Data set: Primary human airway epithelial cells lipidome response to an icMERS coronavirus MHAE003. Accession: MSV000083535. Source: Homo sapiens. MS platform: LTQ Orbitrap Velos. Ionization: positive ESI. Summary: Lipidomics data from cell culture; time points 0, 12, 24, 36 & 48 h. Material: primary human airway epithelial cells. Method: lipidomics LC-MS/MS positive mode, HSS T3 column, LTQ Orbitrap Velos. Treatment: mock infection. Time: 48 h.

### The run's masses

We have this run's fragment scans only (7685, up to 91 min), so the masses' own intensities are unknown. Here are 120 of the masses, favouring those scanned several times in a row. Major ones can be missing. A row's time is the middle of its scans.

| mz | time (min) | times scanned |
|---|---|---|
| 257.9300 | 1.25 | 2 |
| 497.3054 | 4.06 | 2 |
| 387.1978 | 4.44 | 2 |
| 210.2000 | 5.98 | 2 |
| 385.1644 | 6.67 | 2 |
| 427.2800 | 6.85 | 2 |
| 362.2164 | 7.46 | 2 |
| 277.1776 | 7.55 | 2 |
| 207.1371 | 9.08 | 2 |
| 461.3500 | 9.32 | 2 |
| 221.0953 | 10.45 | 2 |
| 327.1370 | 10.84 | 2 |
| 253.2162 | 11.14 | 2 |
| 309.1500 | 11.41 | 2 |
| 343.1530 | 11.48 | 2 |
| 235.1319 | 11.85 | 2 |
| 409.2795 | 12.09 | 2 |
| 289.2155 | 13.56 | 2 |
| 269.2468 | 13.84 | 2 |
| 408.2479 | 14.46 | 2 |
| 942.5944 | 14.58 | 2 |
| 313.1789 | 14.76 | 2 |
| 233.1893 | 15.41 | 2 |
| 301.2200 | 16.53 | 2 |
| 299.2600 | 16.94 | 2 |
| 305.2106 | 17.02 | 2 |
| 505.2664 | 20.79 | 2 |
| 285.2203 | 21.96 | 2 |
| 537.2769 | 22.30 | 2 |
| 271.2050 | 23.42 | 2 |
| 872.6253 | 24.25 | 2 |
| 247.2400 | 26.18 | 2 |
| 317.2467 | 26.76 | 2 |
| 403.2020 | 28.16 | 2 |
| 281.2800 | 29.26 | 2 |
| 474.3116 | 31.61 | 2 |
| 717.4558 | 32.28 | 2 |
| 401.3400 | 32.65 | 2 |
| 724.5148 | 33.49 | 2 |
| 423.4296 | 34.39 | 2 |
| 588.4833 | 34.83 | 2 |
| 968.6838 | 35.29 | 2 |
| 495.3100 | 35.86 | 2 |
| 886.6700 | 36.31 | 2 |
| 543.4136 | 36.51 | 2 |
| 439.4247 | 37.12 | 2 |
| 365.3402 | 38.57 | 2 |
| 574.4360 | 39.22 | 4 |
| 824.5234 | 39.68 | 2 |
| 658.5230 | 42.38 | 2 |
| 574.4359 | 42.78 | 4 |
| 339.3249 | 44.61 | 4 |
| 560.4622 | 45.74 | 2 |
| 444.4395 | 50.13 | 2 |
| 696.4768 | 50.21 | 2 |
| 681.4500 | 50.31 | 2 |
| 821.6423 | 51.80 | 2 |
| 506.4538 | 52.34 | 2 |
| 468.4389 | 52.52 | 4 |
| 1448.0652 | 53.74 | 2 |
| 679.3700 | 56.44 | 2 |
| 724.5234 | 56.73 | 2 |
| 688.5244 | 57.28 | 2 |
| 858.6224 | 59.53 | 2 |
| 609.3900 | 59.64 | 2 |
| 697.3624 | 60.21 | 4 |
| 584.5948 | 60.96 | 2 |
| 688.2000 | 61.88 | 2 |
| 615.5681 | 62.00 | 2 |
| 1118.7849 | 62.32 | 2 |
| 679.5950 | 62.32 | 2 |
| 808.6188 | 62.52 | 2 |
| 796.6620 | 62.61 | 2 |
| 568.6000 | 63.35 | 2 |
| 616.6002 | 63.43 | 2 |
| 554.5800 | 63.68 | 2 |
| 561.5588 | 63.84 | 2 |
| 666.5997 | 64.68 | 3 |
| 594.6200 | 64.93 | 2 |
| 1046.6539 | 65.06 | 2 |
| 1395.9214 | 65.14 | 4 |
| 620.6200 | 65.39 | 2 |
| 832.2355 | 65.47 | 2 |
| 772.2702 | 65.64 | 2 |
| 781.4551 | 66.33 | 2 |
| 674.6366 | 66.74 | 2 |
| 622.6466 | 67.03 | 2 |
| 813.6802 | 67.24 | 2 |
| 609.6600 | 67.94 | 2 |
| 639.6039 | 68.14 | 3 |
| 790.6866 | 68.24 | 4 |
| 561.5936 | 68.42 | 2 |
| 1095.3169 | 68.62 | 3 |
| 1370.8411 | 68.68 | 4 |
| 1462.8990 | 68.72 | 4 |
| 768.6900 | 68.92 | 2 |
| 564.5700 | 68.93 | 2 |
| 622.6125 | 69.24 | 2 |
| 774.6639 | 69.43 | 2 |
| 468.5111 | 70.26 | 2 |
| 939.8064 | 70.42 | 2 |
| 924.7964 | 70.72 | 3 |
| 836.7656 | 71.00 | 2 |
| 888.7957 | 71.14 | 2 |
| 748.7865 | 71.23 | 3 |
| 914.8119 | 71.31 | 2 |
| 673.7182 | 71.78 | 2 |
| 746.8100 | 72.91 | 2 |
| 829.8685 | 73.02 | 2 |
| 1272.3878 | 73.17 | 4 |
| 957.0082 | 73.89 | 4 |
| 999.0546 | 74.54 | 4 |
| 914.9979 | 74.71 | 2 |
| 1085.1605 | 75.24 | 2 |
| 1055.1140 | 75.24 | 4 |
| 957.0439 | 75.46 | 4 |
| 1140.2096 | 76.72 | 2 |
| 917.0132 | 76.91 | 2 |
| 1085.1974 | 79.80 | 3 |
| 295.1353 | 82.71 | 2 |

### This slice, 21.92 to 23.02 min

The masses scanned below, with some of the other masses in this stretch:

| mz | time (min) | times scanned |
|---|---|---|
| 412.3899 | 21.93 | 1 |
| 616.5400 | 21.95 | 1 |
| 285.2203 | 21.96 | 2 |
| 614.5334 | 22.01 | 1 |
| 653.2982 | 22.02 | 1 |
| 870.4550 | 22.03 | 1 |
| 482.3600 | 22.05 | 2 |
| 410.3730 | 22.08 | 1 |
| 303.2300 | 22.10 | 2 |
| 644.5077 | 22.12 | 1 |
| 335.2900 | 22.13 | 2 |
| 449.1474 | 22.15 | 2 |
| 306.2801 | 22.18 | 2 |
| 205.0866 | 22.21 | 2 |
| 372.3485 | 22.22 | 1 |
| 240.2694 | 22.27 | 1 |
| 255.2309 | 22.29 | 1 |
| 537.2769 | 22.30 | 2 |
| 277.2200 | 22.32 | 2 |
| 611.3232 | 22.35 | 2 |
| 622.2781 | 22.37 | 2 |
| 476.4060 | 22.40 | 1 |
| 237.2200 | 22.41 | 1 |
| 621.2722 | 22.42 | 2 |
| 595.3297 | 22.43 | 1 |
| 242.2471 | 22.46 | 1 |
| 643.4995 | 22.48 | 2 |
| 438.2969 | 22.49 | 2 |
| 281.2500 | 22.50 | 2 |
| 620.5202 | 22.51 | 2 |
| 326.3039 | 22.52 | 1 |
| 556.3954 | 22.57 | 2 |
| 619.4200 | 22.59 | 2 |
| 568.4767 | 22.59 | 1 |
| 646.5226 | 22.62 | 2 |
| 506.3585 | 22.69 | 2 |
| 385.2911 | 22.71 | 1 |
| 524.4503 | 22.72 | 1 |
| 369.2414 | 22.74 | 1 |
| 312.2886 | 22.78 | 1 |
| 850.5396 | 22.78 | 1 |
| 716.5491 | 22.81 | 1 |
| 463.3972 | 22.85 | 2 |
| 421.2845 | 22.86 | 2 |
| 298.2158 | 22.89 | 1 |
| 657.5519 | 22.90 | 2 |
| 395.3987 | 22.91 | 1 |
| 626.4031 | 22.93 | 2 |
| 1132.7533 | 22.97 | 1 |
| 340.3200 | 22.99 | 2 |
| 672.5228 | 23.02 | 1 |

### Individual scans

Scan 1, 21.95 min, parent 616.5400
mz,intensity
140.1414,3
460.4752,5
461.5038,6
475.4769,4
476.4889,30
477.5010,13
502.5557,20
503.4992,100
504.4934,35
Likely inorganic or metal-containing ion. A better scan would help confirm this. Estimated probability 0.78.

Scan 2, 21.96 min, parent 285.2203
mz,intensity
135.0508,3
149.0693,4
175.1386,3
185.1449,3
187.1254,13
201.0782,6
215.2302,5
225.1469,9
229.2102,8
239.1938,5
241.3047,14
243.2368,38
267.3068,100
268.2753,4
Composition C20H29O+; not identified further. A better scan would help confirm this. Much of the strong signal is not assigned to this ion.

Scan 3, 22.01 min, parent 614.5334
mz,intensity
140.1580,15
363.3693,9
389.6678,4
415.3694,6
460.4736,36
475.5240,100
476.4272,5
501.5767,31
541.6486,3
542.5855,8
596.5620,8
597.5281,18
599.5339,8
Best ion formula, uncertain: C36H72NO6+. Estimated probability 0.52.
Peaks:
- 476.4272 = C27H58NO5+
- 475.5240 = C34H67+

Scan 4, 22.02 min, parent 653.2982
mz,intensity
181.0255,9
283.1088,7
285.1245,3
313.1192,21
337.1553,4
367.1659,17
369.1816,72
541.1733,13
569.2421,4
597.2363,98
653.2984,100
Best ion formula, uncertain: C33H51O9P2+. Estimated probability 0.58.
Peaks:
- 653.2984 = C33H51O9P2+ (precursor)
- 597.2363 = C29H43O9P2+ (C4H8 lost)
- 569.2421 = C28H43O8P2+ (C5H8O lost)
- 541.1733 = C25H35O9P2+
- 369.1816 = C19H30O5P+
- 313.1192 = C15H22O5P+
- 283.1088 = C14H20O4P+
- 181.0255 = C5H10O5P+

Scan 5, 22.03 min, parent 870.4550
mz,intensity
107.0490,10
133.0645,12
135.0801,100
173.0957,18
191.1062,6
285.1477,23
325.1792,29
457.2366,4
C54H64NO9+; most likely C54H60O9 as [M+NH4]+. No structure assigned. Estimated probability 0.82.
Peaks:
- 457.2366 = C30H33O4+
- 325.1792 = C21H25O3+
- 285.1477 = C18H21O3+
- 191.1062 = C12H15O2+
- 173.0957 = C12H13O+
- 135.0801 = C9H11O+
- 133.0645 = C9H9O+
- 107.0490 = C7H7O+
Candidates for C54H60O9 [M+NH4]+, with the chance of each:
- CC1(C)c2ccc(cc2)OCC(O)COc2ccc(cc2)C(C)(C)c2ccc(cc2)OCC(O)COc2ccc(cc2)C(C)(C)c2ccc(cc2)OCC(O)COc2ccc1cc2 16%
- CC(C)(c1ccc(O)cc1)c1ccc(OCC(O)COc2ccc(C(C)(C)c3ccc(OCC(O)COc4ccc(C(C)(C)c5ccc(OCC6CO6)cc5)cc4)cc3)cc2)cc1 (in silico) 6%
- C=C(C)c1ccccc1OCC(O)COc1ccc(C(C)(C)c2ccc(OCC(O)COc3ccc(C(C)(C)c4ccc(OCC(O)COc5ccccc5)cc4)cc3)cc2)cc1 (in silico) 3%
- none of these 75%

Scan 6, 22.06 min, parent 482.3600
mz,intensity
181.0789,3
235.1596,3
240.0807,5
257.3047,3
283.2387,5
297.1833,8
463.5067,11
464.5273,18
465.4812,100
Composition C24H53NO6P+; not identified further. A better scan would help confirm this. Much of the strong signal is not assigned to this ion.

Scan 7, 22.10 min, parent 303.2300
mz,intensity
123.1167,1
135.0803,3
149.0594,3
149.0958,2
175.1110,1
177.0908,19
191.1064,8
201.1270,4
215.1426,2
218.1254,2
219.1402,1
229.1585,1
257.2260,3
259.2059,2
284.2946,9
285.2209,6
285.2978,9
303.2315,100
Best ion formula, uncertain: C20H31O2+. Estimated probability 0.80.
Peaks:
- 303.2315 = C20H31O2+ (precursor)
- 285.2209 = C20H29O+ (H2O lost)
- 259.2059 = C18H27O+ (C2H4O lost)
- 257.2260 = C19H29+ (CH2O2 lost)
- 229.1585 = C16H21O+ (C4H10O lost)
- 215.1426 = C15H19O+ (C5H12O lost)
- 201.1270 = C14H17O+
- 191.1064 = C12H15O2+
- 177.0908 = C11H13O2+
- 175.1110 = C12H15O+
- 149.0958 = C10H13O+
- 149.0594 = C9H9O2+
- 135.0803 = C9H11O+
- 123.1167 = C9H15+

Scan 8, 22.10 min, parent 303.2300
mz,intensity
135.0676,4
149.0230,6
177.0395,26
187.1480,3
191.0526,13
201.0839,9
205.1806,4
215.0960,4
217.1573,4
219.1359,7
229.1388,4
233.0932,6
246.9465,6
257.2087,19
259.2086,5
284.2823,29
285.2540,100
Best ion formula, uncertain: C20H31O2+. A better scan would help confirm this. Much of the strong signal is not assigned to this ion.

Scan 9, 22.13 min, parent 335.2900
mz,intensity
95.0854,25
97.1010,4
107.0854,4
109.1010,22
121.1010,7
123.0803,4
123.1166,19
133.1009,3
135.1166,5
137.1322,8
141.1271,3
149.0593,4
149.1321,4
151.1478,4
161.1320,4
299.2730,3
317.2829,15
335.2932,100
Best ion formula, uncertain: C22H39O2+. Estimated probability 0.80.
Peaks:
- 335.2932 = C22H39O2+ (precursor)
- 317.2829 = C22H37O+ (H2O lost)
- 299.2730 = C22H35+ (2 H2O lost)
- 161.1320 = C12H17+
- 151.1478 = C11H19+
- 149.1321 = C11H17+
- 141.1271 = C9H17O+
- 137.1322 = C10H17+
- 135.1166 = C10H15+
- 133.1009 = C10H13+
- 123.1166 = C9H15+
- 123.0803 = C8H11O+
- 121.1010 = C9H13+
- 109.1010 = C8H13+
- 107.0854 = C8H11+
- 97.1010 = C7H13+
- 95.0854 = C7H11+

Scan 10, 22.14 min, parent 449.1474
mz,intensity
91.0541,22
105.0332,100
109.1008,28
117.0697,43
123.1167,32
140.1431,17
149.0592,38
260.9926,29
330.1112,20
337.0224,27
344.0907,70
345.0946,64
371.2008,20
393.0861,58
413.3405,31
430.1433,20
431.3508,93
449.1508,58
Losses from the precursor: C4H8 to 393.0861. Small ions: 140.1431 C9H18N+, 123.1167 C9H15+, 117.0697 C9H9+, 109.1008 C8H13+, 91.0541 C7H7+. Often a marker: 91.0541 (benzyl or tropylium); isomers are possible.

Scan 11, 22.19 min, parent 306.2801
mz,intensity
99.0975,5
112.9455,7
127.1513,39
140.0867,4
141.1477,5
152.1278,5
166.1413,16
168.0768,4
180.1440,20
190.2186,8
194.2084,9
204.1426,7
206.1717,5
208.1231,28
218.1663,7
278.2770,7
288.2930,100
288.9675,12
Composition C20H36NO+; not identified further. A better scan would help confirm this. Much of the strong signal is not assigned to this ion.

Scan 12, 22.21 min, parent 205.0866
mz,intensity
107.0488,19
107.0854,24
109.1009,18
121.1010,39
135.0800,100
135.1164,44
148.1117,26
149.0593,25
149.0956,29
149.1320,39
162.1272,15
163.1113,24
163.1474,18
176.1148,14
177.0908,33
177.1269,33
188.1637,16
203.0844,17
Composition C12H13O3+; not identified further.

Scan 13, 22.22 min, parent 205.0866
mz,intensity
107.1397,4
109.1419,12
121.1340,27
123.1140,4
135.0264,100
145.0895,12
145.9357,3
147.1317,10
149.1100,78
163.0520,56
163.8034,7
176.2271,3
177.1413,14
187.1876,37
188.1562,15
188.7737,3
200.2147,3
Composition C12H13O3+; not identified further. A better scan would help confirm this. Much of the strong signal is not assigned to this ion.

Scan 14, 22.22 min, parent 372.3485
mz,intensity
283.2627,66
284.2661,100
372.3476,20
Composition C22H46NO3+; not identified further. Much of the strong signal is not assigned to this ion.

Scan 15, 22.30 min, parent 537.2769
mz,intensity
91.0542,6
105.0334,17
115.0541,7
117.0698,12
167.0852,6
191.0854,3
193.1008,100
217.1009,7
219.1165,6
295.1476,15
Small ions: 117.0698 C9H9+, 115.0541 C9H7+, 91.0542 C7H7+.

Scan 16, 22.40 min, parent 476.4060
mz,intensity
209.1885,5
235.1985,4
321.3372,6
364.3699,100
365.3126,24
Ranked ion formulas (unconfirmed): C30H54NO3+ 0.29.

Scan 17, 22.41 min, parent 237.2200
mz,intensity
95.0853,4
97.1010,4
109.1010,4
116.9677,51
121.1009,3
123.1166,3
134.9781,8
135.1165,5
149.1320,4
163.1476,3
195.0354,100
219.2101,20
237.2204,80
Composition C16H29O+; not identified further. Much of the strong signal is not assigned to this ion.

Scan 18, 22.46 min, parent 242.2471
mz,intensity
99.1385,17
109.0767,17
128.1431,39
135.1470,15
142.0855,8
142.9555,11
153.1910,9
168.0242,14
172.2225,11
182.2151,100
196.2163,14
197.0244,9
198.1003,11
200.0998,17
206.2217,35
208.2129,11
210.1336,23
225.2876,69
Best ion formula, uncertain: C15H32NO+. Much of the strong signal is not assigned to this ion.

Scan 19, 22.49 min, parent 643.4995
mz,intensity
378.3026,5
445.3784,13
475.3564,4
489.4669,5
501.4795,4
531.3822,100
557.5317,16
Likely inorganic or metal-containing ion. A better scan would help confirm this. Estimated probability 0.70.

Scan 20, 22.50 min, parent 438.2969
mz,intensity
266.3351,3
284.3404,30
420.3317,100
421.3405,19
Composition C21H45NO6P+; not identified further. A better scan would help confirm this. Much of the strong signal is not assigned to this ion.

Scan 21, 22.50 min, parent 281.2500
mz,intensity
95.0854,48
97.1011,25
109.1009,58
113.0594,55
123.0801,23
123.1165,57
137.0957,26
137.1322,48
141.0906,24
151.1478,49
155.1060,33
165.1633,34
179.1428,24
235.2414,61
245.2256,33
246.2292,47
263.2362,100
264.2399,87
No annotation.

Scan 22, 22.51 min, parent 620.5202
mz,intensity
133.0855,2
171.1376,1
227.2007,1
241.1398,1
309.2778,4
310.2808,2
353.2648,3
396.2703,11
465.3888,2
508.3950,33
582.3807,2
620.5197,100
Likely inorganic or metal-containing ion. A better scan would help confirm this. Estimated probability 0.71.

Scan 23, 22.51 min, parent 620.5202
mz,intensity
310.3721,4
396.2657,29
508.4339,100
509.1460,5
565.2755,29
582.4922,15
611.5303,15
Likely inorganic or metal-containing ion. A better scan would help confirm this. Estimated probability 0.71.

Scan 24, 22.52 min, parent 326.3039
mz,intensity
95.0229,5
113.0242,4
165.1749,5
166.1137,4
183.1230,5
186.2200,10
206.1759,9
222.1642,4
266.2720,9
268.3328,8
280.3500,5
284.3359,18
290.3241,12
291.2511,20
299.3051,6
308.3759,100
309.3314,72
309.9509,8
Best ion formula, uncertain: C20H40NO2+. Much of the strong signal is not assigned to this ion.

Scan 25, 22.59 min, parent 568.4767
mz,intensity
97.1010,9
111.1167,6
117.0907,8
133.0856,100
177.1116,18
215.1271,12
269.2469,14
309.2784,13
Tentatively CCCCCCCCCCCCCCCCOCCOCCOCCOCCOCCOCCOCCO or a related isomer (C30H62O8, [M+NH4]+). Estimated probability 0.60.
Peaks:
- 309.2784 = C20H37O2+
- 269.2469 = C17H33O2+
- 215.1271 = C11H19O4+
- 117.0907 = C6H13O2+
- 111.1167 = C8H15+
- 97.1010 = C7H13+

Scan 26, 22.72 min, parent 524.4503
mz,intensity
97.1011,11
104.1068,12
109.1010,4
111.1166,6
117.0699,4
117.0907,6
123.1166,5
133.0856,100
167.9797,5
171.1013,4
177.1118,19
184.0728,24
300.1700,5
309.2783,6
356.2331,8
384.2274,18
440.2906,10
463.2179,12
Tentatively CCCCCCCCCCCCCCCCOCCOCCOCCOCCOCCOCCO or a related isomer (C28H58O7, [M+NH4]+). Estimated probability 0.52.
Peaks:
- 123.1166 = C9H15+
- 117.0907 = C6H13O2+
- 117.0699 = C9H9+
- 111.1166 = C8H15+
- 97.1011 = C7H13+
Candidates for C28H58O7 [M+NH4]+, with the chance of each:
- CCCCCCCCCCCCCCCCOCCOCCOCCOCCOCCOCCO 26%
- none of these 74%

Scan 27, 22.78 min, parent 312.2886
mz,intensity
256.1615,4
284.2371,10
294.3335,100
Best ion formula, uncertain: C19H38NO2+. Much of the strong signal is not assigned to this ion.

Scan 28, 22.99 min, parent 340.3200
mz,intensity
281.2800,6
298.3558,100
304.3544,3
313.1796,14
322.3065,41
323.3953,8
Best ion formula, uncertain: C21H42NO2+. Much of the strong signal is not assigned to this ion.

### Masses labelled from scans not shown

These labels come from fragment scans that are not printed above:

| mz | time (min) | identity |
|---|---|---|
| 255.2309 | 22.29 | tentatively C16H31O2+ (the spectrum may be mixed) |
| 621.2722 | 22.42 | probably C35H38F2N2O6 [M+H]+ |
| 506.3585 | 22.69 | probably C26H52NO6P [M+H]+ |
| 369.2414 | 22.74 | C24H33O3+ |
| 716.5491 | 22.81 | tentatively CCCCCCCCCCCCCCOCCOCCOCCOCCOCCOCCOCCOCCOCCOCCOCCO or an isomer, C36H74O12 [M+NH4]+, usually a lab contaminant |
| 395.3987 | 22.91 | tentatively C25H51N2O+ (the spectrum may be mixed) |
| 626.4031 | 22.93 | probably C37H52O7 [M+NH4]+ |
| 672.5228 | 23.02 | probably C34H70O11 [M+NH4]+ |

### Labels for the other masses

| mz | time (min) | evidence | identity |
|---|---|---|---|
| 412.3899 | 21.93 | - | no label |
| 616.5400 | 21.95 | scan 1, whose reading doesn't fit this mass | no label |
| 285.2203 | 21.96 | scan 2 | probably C20H29O+ (the spectrum may be mixed) |
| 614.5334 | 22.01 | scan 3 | tentatively C36H72NO6+ |
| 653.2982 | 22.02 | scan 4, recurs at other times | tentatively C33H51O9P2+ (perhaps background, or a peak's tail) |
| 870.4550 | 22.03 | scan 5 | probably C54H60O9 [M+NH4]+ |
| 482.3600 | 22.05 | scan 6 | probably C24H53NO6P+ (the spectrum may be mixed) |
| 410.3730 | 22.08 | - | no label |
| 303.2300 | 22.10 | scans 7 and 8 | tentatively C20H31O2+ |
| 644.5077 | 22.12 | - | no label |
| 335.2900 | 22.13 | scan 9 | tentatively C22H39O2+ |
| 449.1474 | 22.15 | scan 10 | no label |
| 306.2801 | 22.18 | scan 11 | probably C20H36NO+ (the spectrum may be mixed) |
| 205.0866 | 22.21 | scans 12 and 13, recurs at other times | probably C12H13O3+ (perhaps background, or a peak's tail) |
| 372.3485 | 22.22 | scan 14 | probably C22H46NO3+ (the spectrum may be mixed) |
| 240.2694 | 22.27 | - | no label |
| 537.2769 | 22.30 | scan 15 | no label |
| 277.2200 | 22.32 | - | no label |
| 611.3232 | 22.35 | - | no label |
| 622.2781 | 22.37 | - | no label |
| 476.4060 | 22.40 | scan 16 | no label |
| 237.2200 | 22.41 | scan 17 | probably C16H29O+ (the spectrum may be mixed) |
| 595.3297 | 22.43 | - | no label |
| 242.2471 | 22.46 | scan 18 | tentatively C15H32NO+ (the spectrum may be mixed) |
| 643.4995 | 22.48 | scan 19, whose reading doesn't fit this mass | no label |
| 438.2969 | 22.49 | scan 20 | probably C21H45NO6P+ (the spectrum may be mixed) |
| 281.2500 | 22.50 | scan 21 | no label |
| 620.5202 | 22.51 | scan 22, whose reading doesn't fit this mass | no label |
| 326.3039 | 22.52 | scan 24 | tentatively C20H40NO2+ (the spectrum may be mixed) |
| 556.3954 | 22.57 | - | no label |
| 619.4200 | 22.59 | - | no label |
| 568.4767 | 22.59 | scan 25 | tentatively CCCCCCCCCCCCCCCCOCCOCCOCCOCCOCCOCCOCCO or an isomer, C30H62O8 [M+NH4]+, usually a lab contaminant |
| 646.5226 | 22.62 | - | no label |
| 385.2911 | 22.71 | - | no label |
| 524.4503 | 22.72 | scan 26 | tentatively CCCCCCCCCCCCCCCCOCCOCCOCCOCCOCCOCCO or an isomer, C28H58O7 [M+NH4]+, usually a lab contaminant |
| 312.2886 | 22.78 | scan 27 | tentatively C19H38NO2+ (the spectrum may be mixed) |
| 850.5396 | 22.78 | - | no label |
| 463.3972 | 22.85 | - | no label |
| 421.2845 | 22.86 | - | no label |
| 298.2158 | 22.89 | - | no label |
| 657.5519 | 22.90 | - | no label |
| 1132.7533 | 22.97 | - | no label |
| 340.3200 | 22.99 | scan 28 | tentatively C21H42NO2+ (the spectrum may be mixed) |